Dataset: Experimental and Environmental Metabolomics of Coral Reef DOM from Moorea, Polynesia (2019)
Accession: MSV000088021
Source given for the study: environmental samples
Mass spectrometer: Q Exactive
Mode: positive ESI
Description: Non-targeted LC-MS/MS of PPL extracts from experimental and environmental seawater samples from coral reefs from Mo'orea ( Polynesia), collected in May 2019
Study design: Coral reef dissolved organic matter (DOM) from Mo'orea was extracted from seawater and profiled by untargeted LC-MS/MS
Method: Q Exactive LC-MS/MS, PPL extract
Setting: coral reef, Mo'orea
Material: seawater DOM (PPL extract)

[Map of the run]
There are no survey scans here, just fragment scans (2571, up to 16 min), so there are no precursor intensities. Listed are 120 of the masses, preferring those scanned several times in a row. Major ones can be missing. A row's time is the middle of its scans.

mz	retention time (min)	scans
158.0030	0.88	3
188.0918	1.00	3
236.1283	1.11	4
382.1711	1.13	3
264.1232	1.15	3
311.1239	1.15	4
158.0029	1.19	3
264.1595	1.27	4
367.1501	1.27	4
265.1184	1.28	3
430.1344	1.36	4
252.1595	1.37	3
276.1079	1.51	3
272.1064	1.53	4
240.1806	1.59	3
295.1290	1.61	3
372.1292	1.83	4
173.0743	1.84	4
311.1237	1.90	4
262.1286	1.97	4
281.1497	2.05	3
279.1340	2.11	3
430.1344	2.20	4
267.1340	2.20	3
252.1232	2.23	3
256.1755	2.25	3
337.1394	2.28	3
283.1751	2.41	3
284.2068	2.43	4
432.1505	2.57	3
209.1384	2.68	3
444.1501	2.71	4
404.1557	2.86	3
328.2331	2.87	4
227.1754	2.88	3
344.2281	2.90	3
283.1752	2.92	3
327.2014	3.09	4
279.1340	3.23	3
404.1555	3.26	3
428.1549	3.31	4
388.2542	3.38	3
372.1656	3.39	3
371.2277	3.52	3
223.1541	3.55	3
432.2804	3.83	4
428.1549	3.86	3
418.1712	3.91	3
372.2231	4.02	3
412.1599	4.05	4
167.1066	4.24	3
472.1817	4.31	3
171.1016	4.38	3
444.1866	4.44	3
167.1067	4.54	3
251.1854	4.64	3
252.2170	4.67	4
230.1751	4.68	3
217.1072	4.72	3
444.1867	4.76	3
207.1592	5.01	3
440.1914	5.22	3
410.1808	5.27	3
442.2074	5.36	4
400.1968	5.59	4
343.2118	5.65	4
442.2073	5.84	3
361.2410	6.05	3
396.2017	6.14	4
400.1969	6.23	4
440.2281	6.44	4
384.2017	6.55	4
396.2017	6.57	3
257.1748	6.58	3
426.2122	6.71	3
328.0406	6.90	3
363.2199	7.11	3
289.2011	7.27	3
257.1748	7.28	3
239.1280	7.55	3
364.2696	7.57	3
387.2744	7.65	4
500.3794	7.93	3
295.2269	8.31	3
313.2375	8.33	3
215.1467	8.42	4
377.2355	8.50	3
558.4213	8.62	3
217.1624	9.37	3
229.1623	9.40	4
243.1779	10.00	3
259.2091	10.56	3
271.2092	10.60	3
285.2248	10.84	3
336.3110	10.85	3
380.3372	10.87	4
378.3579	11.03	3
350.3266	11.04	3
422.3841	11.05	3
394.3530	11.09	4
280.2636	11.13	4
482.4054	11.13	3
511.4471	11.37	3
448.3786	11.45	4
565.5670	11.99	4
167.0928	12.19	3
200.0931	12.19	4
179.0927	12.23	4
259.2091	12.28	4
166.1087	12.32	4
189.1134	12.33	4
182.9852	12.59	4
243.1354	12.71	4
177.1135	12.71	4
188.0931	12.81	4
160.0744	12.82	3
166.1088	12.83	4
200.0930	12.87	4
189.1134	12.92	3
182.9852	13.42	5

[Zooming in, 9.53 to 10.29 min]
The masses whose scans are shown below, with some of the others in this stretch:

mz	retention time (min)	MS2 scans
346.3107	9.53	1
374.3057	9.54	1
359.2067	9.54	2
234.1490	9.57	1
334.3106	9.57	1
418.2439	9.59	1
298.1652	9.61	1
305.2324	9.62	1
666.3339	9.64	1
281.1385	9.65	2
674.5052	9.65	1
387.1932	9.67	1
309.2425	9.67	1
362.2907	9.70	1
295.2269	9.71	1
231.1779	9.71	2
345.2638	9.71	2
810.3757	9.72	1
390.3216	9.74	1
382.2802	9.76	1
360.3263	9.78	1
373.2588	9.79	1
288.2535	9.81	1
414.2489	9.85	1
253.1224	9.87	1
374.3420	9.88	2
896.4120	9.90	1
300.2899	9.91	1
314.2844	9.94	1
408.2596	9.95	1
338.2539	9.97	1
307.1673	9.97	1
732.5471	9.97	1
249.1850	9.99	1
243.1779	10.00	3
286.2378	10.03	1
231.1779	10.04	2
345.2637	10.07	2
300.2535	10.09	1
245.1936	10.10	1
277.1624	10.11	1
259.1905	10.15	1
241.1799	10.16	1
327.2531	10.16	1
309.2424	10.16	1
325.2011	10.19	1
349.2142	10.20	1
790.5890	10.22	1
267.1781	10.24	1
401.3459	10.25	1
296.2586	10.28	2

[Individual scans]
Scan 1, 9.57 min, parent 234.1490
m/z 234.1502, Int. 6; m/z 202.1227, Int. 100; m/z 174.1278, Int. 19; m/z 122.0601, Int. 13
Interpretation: Composition C14H20NO2+; not identified further.
Annotated peaks: 122.0601 C7H8NO+ | 174.1278 C12H16N+ (loss of C2H4O2) | 202.1227 C13H16NO+ (loss of CH4O) | 234.1502 precursor

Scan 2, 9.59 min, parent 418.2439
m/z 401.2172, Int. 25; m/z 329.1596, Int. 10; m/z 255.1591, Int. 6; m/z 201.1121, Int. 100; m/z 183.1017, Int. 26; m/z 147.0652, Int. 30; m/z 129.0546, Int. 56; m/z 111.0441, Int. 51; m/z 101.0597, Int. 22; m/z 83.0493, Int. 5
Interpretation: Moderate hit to (AA-BD)2 cylic, O=C1CCCCC(=O)OCCCCOC(=O)CCCCC(=O)OCCCCO1; C20H32O8 as [M+NH4]+. The formula is firmer than the structure.
Annotated peaks: 83.0493 C5H7O+ | 101.0597 C5H9O2+ | 111.0441 C6H7O2+ | 129.0546 C6H9O3+ | 147.0652 C6H11O4+ | 183.1017 C10H15O3+ | 201.1121 C10H17O4+ | 255.1591 C14H23O4+ | 401.2172 C20H33O8+ (loss of NH3)

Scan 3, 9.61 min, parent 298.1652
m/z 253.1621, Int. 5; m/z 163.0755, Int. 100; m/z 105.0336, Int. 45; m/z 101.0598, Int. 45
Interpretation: C15H24NO5+; most likely C15H20O5 as [M+NH4]+. No structure assigned. Class: Benzene and substituted derivatives.
Annotated peaks: 101.0598 C5H9O2+ | 105.0336 C7H5O+ | 163.0755 C10H11O2+

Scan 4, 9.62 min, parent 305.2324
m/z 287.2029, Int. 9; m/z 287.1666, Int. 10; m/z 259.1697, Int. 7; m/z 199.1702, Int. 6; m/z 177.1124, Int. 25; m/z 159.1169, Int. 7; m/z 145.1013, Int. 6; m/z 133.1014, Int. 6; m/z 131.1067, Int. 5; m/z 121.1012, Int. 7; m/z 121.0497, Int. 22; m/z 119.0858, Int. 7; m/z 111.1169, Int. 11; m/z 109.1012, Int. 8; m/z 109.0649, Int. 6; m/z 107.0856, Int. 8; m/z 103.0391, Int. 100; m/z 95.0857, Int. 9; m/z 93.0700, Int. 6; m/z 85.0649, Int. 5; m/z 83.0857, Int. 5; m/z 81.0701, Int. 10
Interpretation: C16H33O5+; most likely C16H32O5 as [M+H]+. No structure assigned.
Annotated peaks: 81.0701 C6H9+ | 83.0857 C6H11+ | 85.0649 C5H9O+ | 93.0700 C7H9+ | 95.0857 C7H11+ | 103.0391 C4H7O3+ | 107.0856 C8H11+ | 109.0649 C7H9O+ | 109.1012 C8H13+ | 111.1169 C8H15+ | 119.0858 C9H11+ | 121.0497 C4H9O4+ | 121.1012 C9H13+ | 131.1067 C7H15O2+ | 133.1014 C10H13+ | 145.1013 C11H13+ | 159.1169 C12H15+ | 177.1124 C8H17O4+ | 199.1702 C12H23O2+

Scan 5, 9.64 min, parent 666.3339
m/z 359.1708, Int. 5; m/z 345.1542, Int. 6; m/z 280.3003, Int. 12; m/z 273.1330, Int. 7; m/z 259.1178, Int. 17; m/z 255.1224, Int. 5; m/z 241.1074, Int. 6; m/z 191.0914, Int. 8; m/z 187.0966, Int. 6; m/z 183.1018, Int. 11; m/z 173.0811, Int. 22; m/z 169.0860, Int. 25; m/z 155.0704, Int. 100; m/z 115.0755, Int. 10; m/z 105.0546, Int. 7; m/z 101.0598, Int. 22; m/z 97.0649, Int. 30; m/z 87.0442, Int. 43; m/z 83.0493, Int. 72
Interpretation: C30H52NO15+; most likely C30H48O15 as [M+NH4]+. No structure assigned.
Annotated peaks: 83.0493 C5H7O+ | 87.0442 C4H7O2+ | 97.0649 C6H9O+ | 101.0598 C5H9O2+ | 105.0546 C4H9O3+ | 115.0755 C6H11O2+ | 155.0704 C8H11O3+ | 169.0860 C9H13O3+ | 173.0811 C8H13O4+ | 183.1018 C10H15O3+ | 187.0966 C9H15O4+ | 191.0914 C8H15O5+ | 241.1074 C12H17O5+ | 255.1224 C13H19O5+ | 259.1178 C12H19O6+ | 273.1330 C13H21O6+ | 280.3003 C19H38N+ | 345.1542 C16H25O8+ | 359.1708 C17H27O8+

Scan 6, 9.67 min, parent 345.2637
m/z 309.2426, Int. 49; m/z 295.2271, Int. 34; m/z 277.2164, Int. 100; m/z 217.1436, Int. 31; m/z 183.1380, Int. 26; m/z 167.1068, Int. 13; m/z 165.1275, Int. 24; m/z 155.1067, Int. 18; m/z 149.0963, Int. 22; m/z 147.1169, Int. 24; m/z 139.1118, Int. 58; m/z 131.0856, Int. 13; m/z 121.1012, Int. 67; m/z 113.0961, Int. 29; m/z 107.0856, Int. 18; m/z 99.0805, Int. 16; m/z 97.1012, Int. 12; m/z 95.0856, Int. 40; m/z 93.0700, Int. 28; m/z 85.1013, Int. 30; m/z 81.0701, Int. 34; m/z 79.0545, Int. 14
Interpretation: A weak lead: FA 18:1;O3 methyl ester, C19H36O5, [M+H]+.
Annotated peaks: 79.0545 C6H7+ | 81.0701 C6H9+ | 85.1013 C6H13+ | 93.0700 C7H9+ | 95.0856 C7H11+ | 97.1012 C7H13+ | 99.0805 C6H11O+ | 107.0856 C8H11+ | 113.0961 C7H13O+ | 121.1012 C9H13+ | 131.0856 C10H11+ | 139.1118 C9H15O+ | 147.1169 C11H15+ | 149.0963 C10H13O+ | 155.1067 C9H15O2+ | 165.1275 C11H17O+ | 167.1068 C10H15O2+ | 183.1380 C11H19O2+ | 217.1436 C11H21O4+ | 277.2164 C18H29O2+ | 295.2271 C18H31O3+ | 309.2426 C19H33O3+ (loss of 2 H2O)

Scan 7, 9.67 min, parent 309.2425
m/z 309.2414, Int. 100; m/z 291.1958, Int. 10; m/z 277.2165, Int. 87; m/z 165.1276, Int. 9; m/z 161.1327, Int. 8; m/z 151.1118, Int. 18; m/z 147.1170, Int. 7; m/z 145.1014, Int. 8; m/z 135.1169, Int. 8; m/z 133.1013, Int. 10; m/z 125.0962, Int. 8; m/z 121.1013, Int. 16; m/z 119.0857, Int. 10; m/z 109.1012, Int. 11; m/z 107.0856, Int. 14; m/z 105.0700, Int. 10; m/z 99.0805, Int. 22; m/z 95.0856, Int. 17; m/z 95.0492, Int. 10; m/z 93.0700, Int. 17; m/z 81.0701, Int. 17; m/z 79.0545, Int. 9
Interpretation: Appears at about the same time as scan 6, and together they fit one molecule, C19H36O5, as [M+H]+ there and [M+H-2H2O]+ here. The ion is then C19H33O3+.
Annotated peaks: 79.0545 C6H7+ | 81.0701 C6H9+ | 93.0700 C7H9+ | 95.0492 C6H7O+ | 95.0856 C7H11+ | 99.0805 C6H11O+ | 105.0700 C8H9+ | 107.0856 C8H11+ | 109.1012 C8H13+ | 119.0857 C9H11+ | 121.1013 C9H13+ | 125.0962 C8H13O+ | 133.1013 C10H13+ | 135.1169 C10H15+ | 145.1014 C11H13+ | 147.1170 C11H15+ | 151.1118 C10H15O+ | 161.1327 C12H17+ | 165.1276 C11H17O+ | 277.2165 C18H29O2+ (loss of CH4O) | 309.2414 precursor

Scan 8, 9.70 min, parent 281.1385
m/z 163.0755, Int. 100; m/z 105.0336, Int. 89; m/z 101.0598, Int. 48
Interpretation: Appears at about the same time as scan 3, and the two masses fit one molecule, C15H20O5, as [M+NH4]+ there and [M+H]+ here. So this ion is probably C15H21O5+.
Annotated peaks: 101.0598 C5H9O2+ | 105.0336 C7H5O+ | 163.0755 C10H11O2+

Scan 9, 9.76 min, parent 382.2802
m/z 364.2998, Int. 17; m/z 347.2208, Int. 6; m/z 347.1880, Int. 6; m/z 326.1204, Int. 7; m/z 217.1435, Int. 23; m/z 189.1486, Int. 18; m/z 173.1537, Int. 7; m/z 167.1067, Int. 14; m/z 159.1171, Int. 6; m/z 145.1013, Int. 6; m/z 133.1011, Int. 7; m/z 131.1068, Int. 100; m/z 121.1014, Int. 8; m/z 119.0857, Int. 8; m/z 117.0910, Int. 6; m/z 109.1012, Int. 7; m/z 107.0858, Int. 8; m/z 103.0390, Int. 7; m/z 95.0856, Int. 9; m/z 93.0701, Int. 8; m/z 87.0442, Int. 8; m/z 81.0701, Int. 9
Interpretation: Best ion formula, uncertain: C18H40NO7+. This ion alone may not settle the call.
Annotated peaks: 81.0701 C6H9+ | 87.0442 C4H7O2+ | 93.0701 C7H9+ | 95.0856 C7H11+ | 103.0390 C4H7O3+ | 107.0858 C8H11+ | 109.1012 C8H13+ | 117.0910 C6H13O2+ | 119.0857 C9H11+ | 121.1014 C9H13+ | 131.1068 C7H15O2+ | 133.1011 C10H13+ | 145.1013 C11H13+ | 159.1171 C12H15+ | 167.1067 C10H15O2+ | 173.1537 C10H21O2+ | 189.1486 C10H21O3+

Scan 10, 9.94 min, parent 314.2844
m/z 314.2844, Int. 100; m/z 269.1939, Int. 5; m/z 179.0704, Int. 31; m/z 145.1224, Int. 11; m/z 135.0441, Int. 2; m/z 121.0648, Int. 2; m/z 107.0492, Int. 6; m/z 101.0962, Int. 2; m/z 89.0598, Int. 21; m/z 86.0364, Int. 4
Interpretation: Low-mass fragments fit 107.0492 C7H7O+, 101.0962 C6H13O+, 89.0598 C4H9O2+. No confident formula. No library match.

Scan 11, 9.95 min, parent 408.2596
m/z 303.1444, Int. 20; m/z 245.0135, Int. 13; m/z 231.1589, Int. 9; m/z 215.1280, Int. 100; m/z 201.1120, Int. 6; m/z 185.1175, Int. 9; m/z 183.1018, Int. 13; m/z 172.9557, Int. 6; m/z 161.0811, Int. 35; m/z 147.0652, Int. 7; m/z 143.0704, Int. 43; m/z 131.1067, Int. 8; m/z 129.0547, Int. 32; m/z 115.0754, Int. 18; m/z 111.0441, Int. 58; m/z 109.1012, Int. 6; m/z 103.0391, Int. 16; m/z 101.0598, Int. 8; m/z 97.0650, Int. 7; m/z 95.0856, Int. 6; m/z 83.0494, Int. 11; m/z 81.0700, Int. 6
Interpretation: C19H38NO8+; most likely C19H34O8 as [M+NH4]+. No structure assigned.
Annotated peaks: 81.0700 C6H9+ | 83.0494 C5H7O+ | 95.0856 C7H11+ | 97.0650 C6H9O+ | 101.0598 C5H9O2+ | 103.0391 C4H7O3+ | 109.1012 C8H13+ | 111.0441 C6H7O2+ | 115.0754 C6H11O2+ | 129.0547 C6H9O3+ | 131.1067 C7H15O2+ | 143.0704 C7H11O3+ | 147.0652 C6H11O4+ | 161.0811 C7H13O4+ | 183.1018 C10H15O3+ | 185.1175 C10H17O3+ | 201.1120 C10H17O4+ | 215.1280 C11H19O4+ | 231.1589 C12H23O4+

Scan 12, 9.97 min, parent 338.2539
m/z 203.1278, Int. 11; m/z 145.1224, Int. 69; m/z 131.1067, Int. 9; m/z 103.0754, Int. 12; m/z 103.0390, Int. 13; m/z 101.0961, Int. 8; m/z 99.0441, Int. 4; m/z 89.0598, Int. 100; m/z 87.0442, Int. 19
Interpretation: C16H36NO6+; most likely C16H32O6 as [M+NH4]+. No structure assigned.
Annotated peaks: 87.0442 C4H7O2+ | 89.0598 C4H9O2+ | 99.0441 C5H7O2+ | 101.0961 C6H13O+ | 103.0390 C4H7O3+ | 103.0754 C5H11O2+ | 131.1067 C7H15O2+ | 145.1224 C8H17O2+
Chance of each structure for C16H32O6 [M+NH4]+: 2-(2-butoxyethoxy)ethyl 2-(2-butoxyethoxy)acetate, CCCCOCCOCCOC(=O)COCCOCCCC 0.46 | not listed 0.54

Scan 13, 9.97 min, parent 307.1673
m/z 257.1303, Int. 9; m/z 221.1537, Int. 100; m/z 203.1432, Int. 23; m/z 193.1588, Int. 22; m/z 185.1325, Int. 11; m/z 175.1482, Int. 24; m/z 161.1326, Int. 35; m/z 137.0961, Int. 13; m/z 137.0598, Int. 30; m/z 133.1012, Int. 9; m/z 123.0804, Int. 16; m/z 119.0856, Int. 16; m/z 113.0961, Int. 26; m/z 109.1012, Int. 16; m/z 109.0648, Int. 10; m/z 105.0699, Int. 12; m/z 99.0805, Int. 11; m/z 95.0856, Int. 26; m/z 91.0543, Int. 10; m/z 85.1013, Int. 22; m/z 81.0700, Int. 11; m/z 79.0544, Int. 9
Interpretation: Low-mass fragments fit 161.1326 C12H17+, 137.0961 C9H13O+, 137.0598 C8H9O2+, 133.1012 C10H13+, 123.0804 C8H11O+, 119.0856 C9H11+, 113.0961 C7H13O+, 109.1012 C8H13+, 109.0648 C7H9O+, 105.0699 C8H9+, 99.0805 C6H11O+, 95.0856 C7H11+, 91.0543 C7H7+, 85.1013 C6H13+, 81.0700 C6H9+, 79.0544 C6H7+. Ranked ion formulas (unconfirmed): C14H28O5P+ 0.08. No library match.

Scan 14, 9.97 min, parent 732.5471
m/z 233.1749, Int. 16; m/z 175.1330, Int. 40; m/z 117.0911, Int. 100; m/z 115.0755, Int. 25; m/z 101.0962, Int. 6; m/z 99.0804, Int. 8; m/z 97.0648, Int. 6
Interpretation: Likely PPG (12), CC(O)COC(C)COC(C)COC(C)COC(C)COC(C)COC(C)COC(C)COC(C)COC(C)COC(C)COC(C)CO (C36H74O13, [M+NH4]+). Class: Organooxygen compounds.
Annotated peaks: 97.0648 C6H9O+ | 99.0804 C6H11O+ | 101.0962 C6H13O+ | 115.0755 C6H11O2+ | 117.0911 C6H13O2+ | 175.1330 C9H19O3+ | 233.1749 C12H25O4+
Chance of each structure for C36H74O13 [M+NH4]+: PPG (12), CC(O)COC(C)COC(C)COC(C)COC(C)COC(C)COC(C)COC(C)COC(C)COC(C)COC(C)COC(C)CO 0.89 | not listed 0.11

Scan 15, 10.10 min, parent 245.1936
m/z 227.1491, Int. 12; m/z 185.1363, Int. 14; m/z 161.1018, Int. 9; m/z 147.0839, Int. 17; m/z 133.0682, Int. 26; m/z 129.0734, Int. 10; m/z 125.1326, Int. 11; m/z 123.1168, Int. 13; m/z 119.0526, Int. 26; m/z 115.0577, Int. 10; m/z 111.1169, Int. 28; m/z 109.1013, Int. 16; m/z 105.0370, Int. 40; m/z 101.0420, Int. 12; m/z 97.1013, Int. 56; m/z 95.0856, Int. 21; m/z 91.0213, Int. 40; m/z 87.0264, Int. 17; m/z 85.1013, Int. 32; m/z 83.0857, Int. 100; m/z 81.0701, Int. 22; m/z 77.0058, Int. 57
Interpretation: Ranked ion formulas (unconfirmed): C14H29OS+ 0.51. Top candidate: [M+H]+ of C14H28OS. Assuming C14H29OS+: fragment formulas: 185.1363 C11H21S+, 147.0839 C7H15OS+, 133.0682 C6H13OS+, 129.0734 C7H13S+, 125.1326 C9H17+, 123.1168 C9H15+, 119.0526 C5H11OS+, 115.0577 C6H11S+, 111.1169 C8H15+, 109.1013 C8H13+, 105.0370 C4H9OS+, 101.0420 C5H9S+, 97.1013 C7H13+, 95.0856 C7H11+, 91.0213 C3H7OS+, 87.0264 C4H7S+, 85.1013 C6H13+, 83.0857 C6H11+, 81.0701 C6H9+, 77.0058 C2H5OS+. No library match. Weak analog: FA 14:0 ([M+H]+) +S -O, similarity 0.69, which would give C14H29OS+.

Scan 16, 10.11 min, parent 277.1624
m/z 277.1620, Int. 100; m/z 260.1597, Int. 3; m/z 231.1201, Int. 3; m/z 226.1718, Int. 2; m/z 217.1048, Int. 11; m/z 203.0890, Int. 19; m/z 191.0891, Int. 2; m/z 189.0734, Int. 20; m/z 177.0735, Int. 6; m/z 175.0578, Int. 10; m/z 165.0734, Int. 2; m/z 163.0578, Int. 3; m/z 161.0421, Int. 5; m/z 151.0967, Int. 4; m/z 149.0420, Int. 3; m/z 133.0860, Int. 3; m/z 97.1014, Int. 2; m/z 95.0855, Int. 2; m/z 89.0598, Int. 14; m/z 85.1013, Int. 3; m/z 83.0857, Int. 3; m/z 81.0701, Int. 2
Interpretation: Best ion formula, uncertain: C17H25OS+. A better scan would help confirm this.
Annotated peaks: 81.0701 C6H9+ | 83.0857 C6H11+ | 85.1013 C6H13+ | 95.0855 C7H11+ | 97.1014 C7H13+ | 149.0420 C9H9S+ | 161.0421 C10H9S+ | 163.0578 C10H11S+ | 165.0734 C10H13S+ | 175.0578 C11H11S+ | 177.0735 C11H13S+ | 189.0734 C12H13S+ (loss of C5H12O) | 191.0891 C12H15S+ (loss of C5H10O) | 203.0890 C13H15S+ (loss of C4H10O) | 217.1048 C14H17S+ (loss of C3H8O) | 231.1201 C15H19S+ (loss of C2H6O) | 260.1597 C17H24S+• | 277.1620 precursor

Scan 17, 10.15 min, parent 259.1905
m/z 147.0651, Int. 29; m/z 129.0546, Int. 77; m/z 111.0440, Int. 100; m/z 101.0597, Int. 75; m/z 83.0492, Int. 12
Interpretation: Likely Mono(2-ethylhexyl) adipate, CCCCC(CC)COC(=O)CCCCC(=O)O or a close isomer (C14H26O4, [M+H]+). Class: Fatty Acyls.
Annotated peaks: 83.0492 C5H7O+ | 101.0597 C5H9O2+ | 111.0440 C6H7O2+ | 129.0546 C6H9O3+ | 147.0651 C6H11O4+
Chance of each structure for C14H26O4 [M+H]+: Mono(2-ethylhexyl) adipate, CCCCC(CC)COC(=O)CCCCC(=O)O 0.20 | Diisobutyl adipate, CC(C)COC(=O)CCCCC(=O)OCC(C)C 0.04 | not listed 0.76

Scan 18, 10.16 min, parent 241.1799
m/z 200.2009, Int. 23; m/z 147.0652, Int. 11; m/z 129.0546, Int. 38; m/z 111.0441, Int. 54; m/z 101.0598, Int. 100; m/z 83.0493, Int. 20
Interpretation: Tentatively dibutyladipate, CCCCOC(=O)CCCCC(=O)OCCCC (C14H26O4, [M+H-H2O]+).
Annotated peaks: 83.0493 C5H7O+ | 101.0598 C5H9O2+ | 111.0441 C6H7O2+ | 129.0546 C6H9O3+
Chance of each structure for C14H26O4 [M+H-H2O]+: dibutyladipate, CCCCOC(=O)CCCCC(=O)OCCCC 0.52 | Diisobutyl adipate, CC(C)COC(=O)CCCCC(=O)OCC(C)C 0.10 | 6-octoxy-6-oxohexanoic acid, CCCCCCCCOC(=O)CCCCC(=O)O 0.05 | Mono(2-ethylhexyl) adipate, CCCCC(CC)COC(=O)CCCCC(=O)O 0.05 | not listed 0.28

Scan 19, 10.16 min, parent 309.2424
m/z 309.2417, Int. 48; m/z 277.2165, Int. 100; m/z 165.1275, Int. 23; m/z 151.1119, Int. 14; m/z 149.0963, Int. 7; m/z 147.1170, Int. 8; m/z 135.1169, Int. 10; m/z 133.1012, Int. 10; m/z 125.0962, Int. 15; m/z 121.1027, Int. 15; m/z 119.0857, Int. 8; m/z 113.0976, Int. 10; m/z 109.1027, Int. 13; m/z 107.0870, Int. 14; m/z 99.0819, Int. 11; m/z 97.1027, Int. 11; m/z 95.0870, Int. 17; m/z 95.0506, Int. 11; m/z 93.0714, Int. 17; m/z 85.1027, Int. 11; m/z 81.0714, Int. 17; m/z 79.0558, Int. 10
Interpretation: Composition C19H33O3+; not identified further. A better scan would help confirm this.
Annotated peaks: 119.0857 C9H11+ | 125.0962 C8H13O+ | 133.1012 C10H13+ | 135.1169 C10H15+ | 147.1170 C11H15+ | 149.0963 C10H13O+ | 151.1119 C10H15O+ | 165.1275 C11H17O+ | 277.2165 C18H29O2+ (loss of CH4O) | 309.2417 precursor

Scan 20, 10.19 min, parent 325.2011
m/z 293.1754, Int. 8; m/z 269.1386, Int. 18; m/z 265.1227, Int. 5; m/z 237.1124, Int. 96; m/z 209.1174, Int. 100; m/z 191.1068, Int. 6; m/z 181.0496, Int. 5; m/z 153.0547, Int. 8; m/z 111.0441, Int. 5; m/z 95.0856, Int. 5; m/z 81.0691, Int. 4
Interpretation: C18H29O5+; most likely C18H28O5 as [M+H]+. No structure assigned.
Annotated peaks: 81.0691 C6H9+ | 95.0856 C7H11+ | 111.0441 C6H7O2+ | 153.0547 C8H9O3+ | 181.0496 C9H9O4+ | 191.1068 C12H15O2+ | 209.1174 C12H17O3+ | 237.1124 C13H17O4+ (loss of C5H12O) | 269.1386 C14H21O5+ (loss of C4H8) | 293.1754 C17H25O4+ (loss of CH4O)

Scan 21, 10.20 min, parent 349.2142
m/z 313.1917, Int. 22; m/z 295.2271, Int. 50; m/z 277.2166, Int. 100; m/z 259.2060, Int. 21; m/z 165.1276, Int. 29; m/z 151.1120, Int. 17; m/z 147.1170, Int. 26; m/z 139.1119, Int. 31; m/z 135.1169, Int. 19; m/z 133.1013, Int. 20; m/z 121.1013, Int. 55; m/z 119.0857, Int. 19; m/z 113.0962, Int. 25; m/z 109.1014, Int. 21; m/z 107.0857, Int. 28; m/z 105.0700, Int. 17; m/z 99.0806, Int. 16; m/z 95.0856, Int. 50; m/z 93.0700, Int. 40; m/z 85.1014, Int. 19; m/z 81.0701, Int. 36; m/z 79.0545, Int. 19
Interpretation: Low-mass fragments fit 165.1276 C11H17O+, 151.1120 C10H15O+, 147.1170 C11H15+, 139.1119 C9H15O+, 135.1169 C10H15+, 133.1013 C10H13+, 121.1013 C9H13+, 119.0857 C9H11+, 113.0962 C7H13O+, 109.1014 C8H13+, 107.0857 C8H11+, 105.0700 C8H9+, 99.0806 C6H11O+, 95.0856 C7H11+, 93.0700 C7H9+, 85.1014 C6H13+, 81.0701 C6H9+, 79.0545 C6H7+. No confident formula. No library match.

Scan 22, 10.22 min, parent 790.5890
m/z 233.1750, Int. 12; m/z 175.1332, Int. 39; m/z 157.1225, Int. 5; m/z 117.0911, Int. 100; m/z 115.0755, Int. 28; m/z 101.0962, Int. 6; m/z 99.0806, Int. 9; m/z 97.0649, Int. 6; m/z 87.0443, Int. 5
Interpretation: Likely CC(O)COC(C)COC(C)COC(C)COC(C)COC(C)COC(C)COC(C)COC(C)COC(C)COC(C)COC(C)COC(C)CO (C39H80O14, [M+NH4]+). Class: Organooxygen compounds.
Annotated peaks: 87.0443 C4H7O2+ | 97.0649 C6H9O+ | 99.0806 C6H11O+ | 101.0962 C6H13O+ | 115.0755 C6H11O2+ | 117.0911 C6H13O2+ | 157.1225 C9H17O2+ | 175.1332 C9H19O3+ | 233.1750 C12H25O4+
Chance of each structure for C39H80O14 [M+NH4]+: CC(O)COC(C)COC(C)COC(C)COC(C)COC(C)COC(C)COC(C)COC(C)COC(C)COC(C)COC(C)COC(C)CO 0.76 | not listed 0.24

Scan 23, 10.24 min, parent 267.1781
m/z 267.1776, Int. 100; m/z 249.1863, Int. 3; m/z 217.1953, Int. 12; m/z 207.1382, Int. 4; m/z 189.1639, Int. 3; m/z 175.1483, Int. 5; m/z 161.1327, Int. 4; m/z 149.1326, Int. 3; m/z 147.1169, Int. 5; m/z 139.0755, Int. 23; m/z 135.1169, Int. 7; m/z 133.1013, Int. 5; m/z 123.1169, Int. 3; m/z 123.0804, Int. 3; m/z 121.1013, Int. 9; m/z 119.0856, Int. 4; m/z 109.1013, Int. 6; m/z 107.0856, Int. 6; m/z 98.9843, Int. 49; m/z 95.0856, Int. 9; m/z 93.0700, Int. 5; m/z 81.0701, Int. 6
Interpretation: Best ion formula, uncertain: C16H27OS+. A better scan would help confirm this.

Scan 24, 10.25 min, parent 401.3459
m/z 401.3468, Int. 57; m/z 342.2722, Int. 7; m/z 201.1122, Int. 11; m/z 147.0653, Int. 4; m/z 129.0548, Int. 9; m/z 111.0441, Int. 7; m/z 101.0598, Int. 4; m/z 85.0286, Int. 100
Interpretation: Low-mass fragments fit 129.0548 C6H9O3+, 111.0441 C6H7O2+, 85.0286 C4H5O2+. No confident formula. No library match.

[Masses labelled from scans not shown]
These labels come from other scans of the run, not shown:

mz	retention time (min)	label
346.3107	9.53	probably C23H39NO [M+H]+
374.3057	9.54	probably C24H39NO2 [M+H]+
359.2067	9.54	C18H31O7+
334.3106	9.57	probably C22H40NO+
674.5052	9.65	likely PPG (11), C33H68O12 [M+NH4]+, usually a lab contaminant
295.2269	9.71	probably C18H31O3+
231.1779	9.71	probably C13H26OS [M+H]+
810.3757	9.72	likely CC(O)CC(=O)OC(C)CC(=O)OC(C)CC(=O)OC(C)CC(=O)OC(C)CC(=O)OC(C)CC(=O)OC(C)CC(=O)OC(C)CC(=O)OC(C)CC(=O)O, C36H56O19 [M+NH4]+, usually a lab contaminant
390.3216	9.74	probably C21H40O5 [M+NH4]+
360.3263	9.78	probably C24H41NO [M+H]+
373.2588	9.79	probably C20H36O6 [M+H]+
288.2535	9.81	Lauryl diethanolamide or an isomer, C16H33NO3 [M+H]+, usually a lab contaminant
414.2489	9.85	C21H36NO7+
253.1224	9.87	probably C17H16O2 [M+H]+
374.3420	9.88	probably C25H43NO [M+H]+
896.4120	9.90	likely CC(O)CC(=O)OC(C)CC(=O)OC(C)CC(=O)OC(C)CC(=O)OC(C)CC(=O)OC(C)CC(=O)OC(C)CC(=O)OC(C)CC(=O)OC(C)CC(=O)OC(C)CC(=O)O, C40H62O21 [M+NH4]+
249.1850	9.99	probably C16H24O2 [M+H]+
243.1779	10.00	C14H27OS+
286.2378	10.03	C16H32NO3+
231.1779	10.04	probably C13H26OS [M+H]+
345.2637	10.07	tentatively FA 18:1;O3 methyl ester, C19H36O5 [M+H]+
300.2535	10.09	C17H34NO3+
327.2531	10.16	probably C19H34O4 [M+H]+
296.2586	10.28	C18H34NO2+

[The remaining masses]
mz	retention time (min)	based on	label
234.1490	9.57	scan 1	C14H20NO2+
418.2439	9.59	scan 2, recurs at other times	tentatively (AA-BD)2 cylic or an isomer, C20H32O8 [M+NH4]+, usually a lab contaminant (perhaps background, or a peak's tail)
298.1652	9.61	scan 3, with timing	probably [M+NH4]+ of the molecule that gives 281.1385 (C15H20O5)
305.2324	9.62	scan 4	probably C16H32O5 [M+H]+
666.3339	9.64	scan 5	probably C30H48O15 [M+NH4]+
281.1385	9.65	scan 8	probably C15H20O5 [M+H]+
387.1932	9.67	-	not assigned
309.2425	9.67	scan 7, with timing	probably [M+H-2H2O]+ of the molecule that gives 345.2638 (tentatively FA 18:1;O3 methyl ester)
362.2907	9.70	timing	probably [M+NH4]+ of the molecule that gives 345.2638 (tentatively FA 18:1;O3 methyl ester)
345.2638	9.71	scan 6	tentatively FA 18:1;O3 methyl ester, C19H36O5 [M+H]+
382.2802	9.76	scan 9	tentatively C18H40NO7+
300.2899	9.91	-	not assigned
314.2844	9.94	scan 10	not assigned
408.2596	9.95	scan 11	probably C19H34O8 [M+NH4]+
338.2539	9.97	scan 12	probably C16H32O6 [M+NH4]+
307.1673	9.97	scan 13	not assigned
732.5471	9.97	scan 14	likely PPG (12), C36H74O13 [M+NH4]+, usually a lab contaminant
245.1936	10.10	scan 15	not assigned
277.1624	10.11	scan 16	tentatively C17H25OS+
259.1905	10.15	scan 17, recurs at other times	likely Mono(2-ethylhexyl) adipate or an isomer, C14H26O4 [M+H]+, usually a lab contaminant (perhaps background, or a peak's tail)
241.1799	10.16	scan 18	tentatively dibutyladipate, C14H26O4 [M+H-H2O]+, usually a lab contaminant
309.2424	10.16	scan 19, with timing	probably [M+H-H2O]+ of the molecule that gives 327.2531 (C19H34O4)
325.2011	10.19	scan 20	probably C18H28O5 [M+H]+
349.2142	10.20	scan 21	not assigned
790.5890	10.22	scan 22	likely CC(O)COC(C)COC(C)COC(C)COC(C)COC(C)COC(C)COC(C)COC(C)COC(C)COC(C)COC(C)COC(C)CO, C39H80O14 [M+NH4]+, usually a lab contaminant
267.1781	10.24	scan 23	tentatively C16H27OS+
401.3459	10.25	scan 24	not assigned

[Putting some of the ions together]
- At 9.65 min, 2 masses probably come from one molecule, C15H20O5: 281.1385 [M+H]+ and 298.1652 [M+NH4]+.
- At 9.71 min, 3 masses probably come from one molecule, tentatively FA 18:1;O3 methyl ester (C19H36O5): 345.2638 [M+H]+, 362.2907 [M+NH4]+ and 309.2425 [M+H-2H2O]+.
- At 10.16 min, 2 masses probably come from one molecule, C19H34O4: 327.2531 [M+H]+ and 309.2424 [M+H-H2O]+.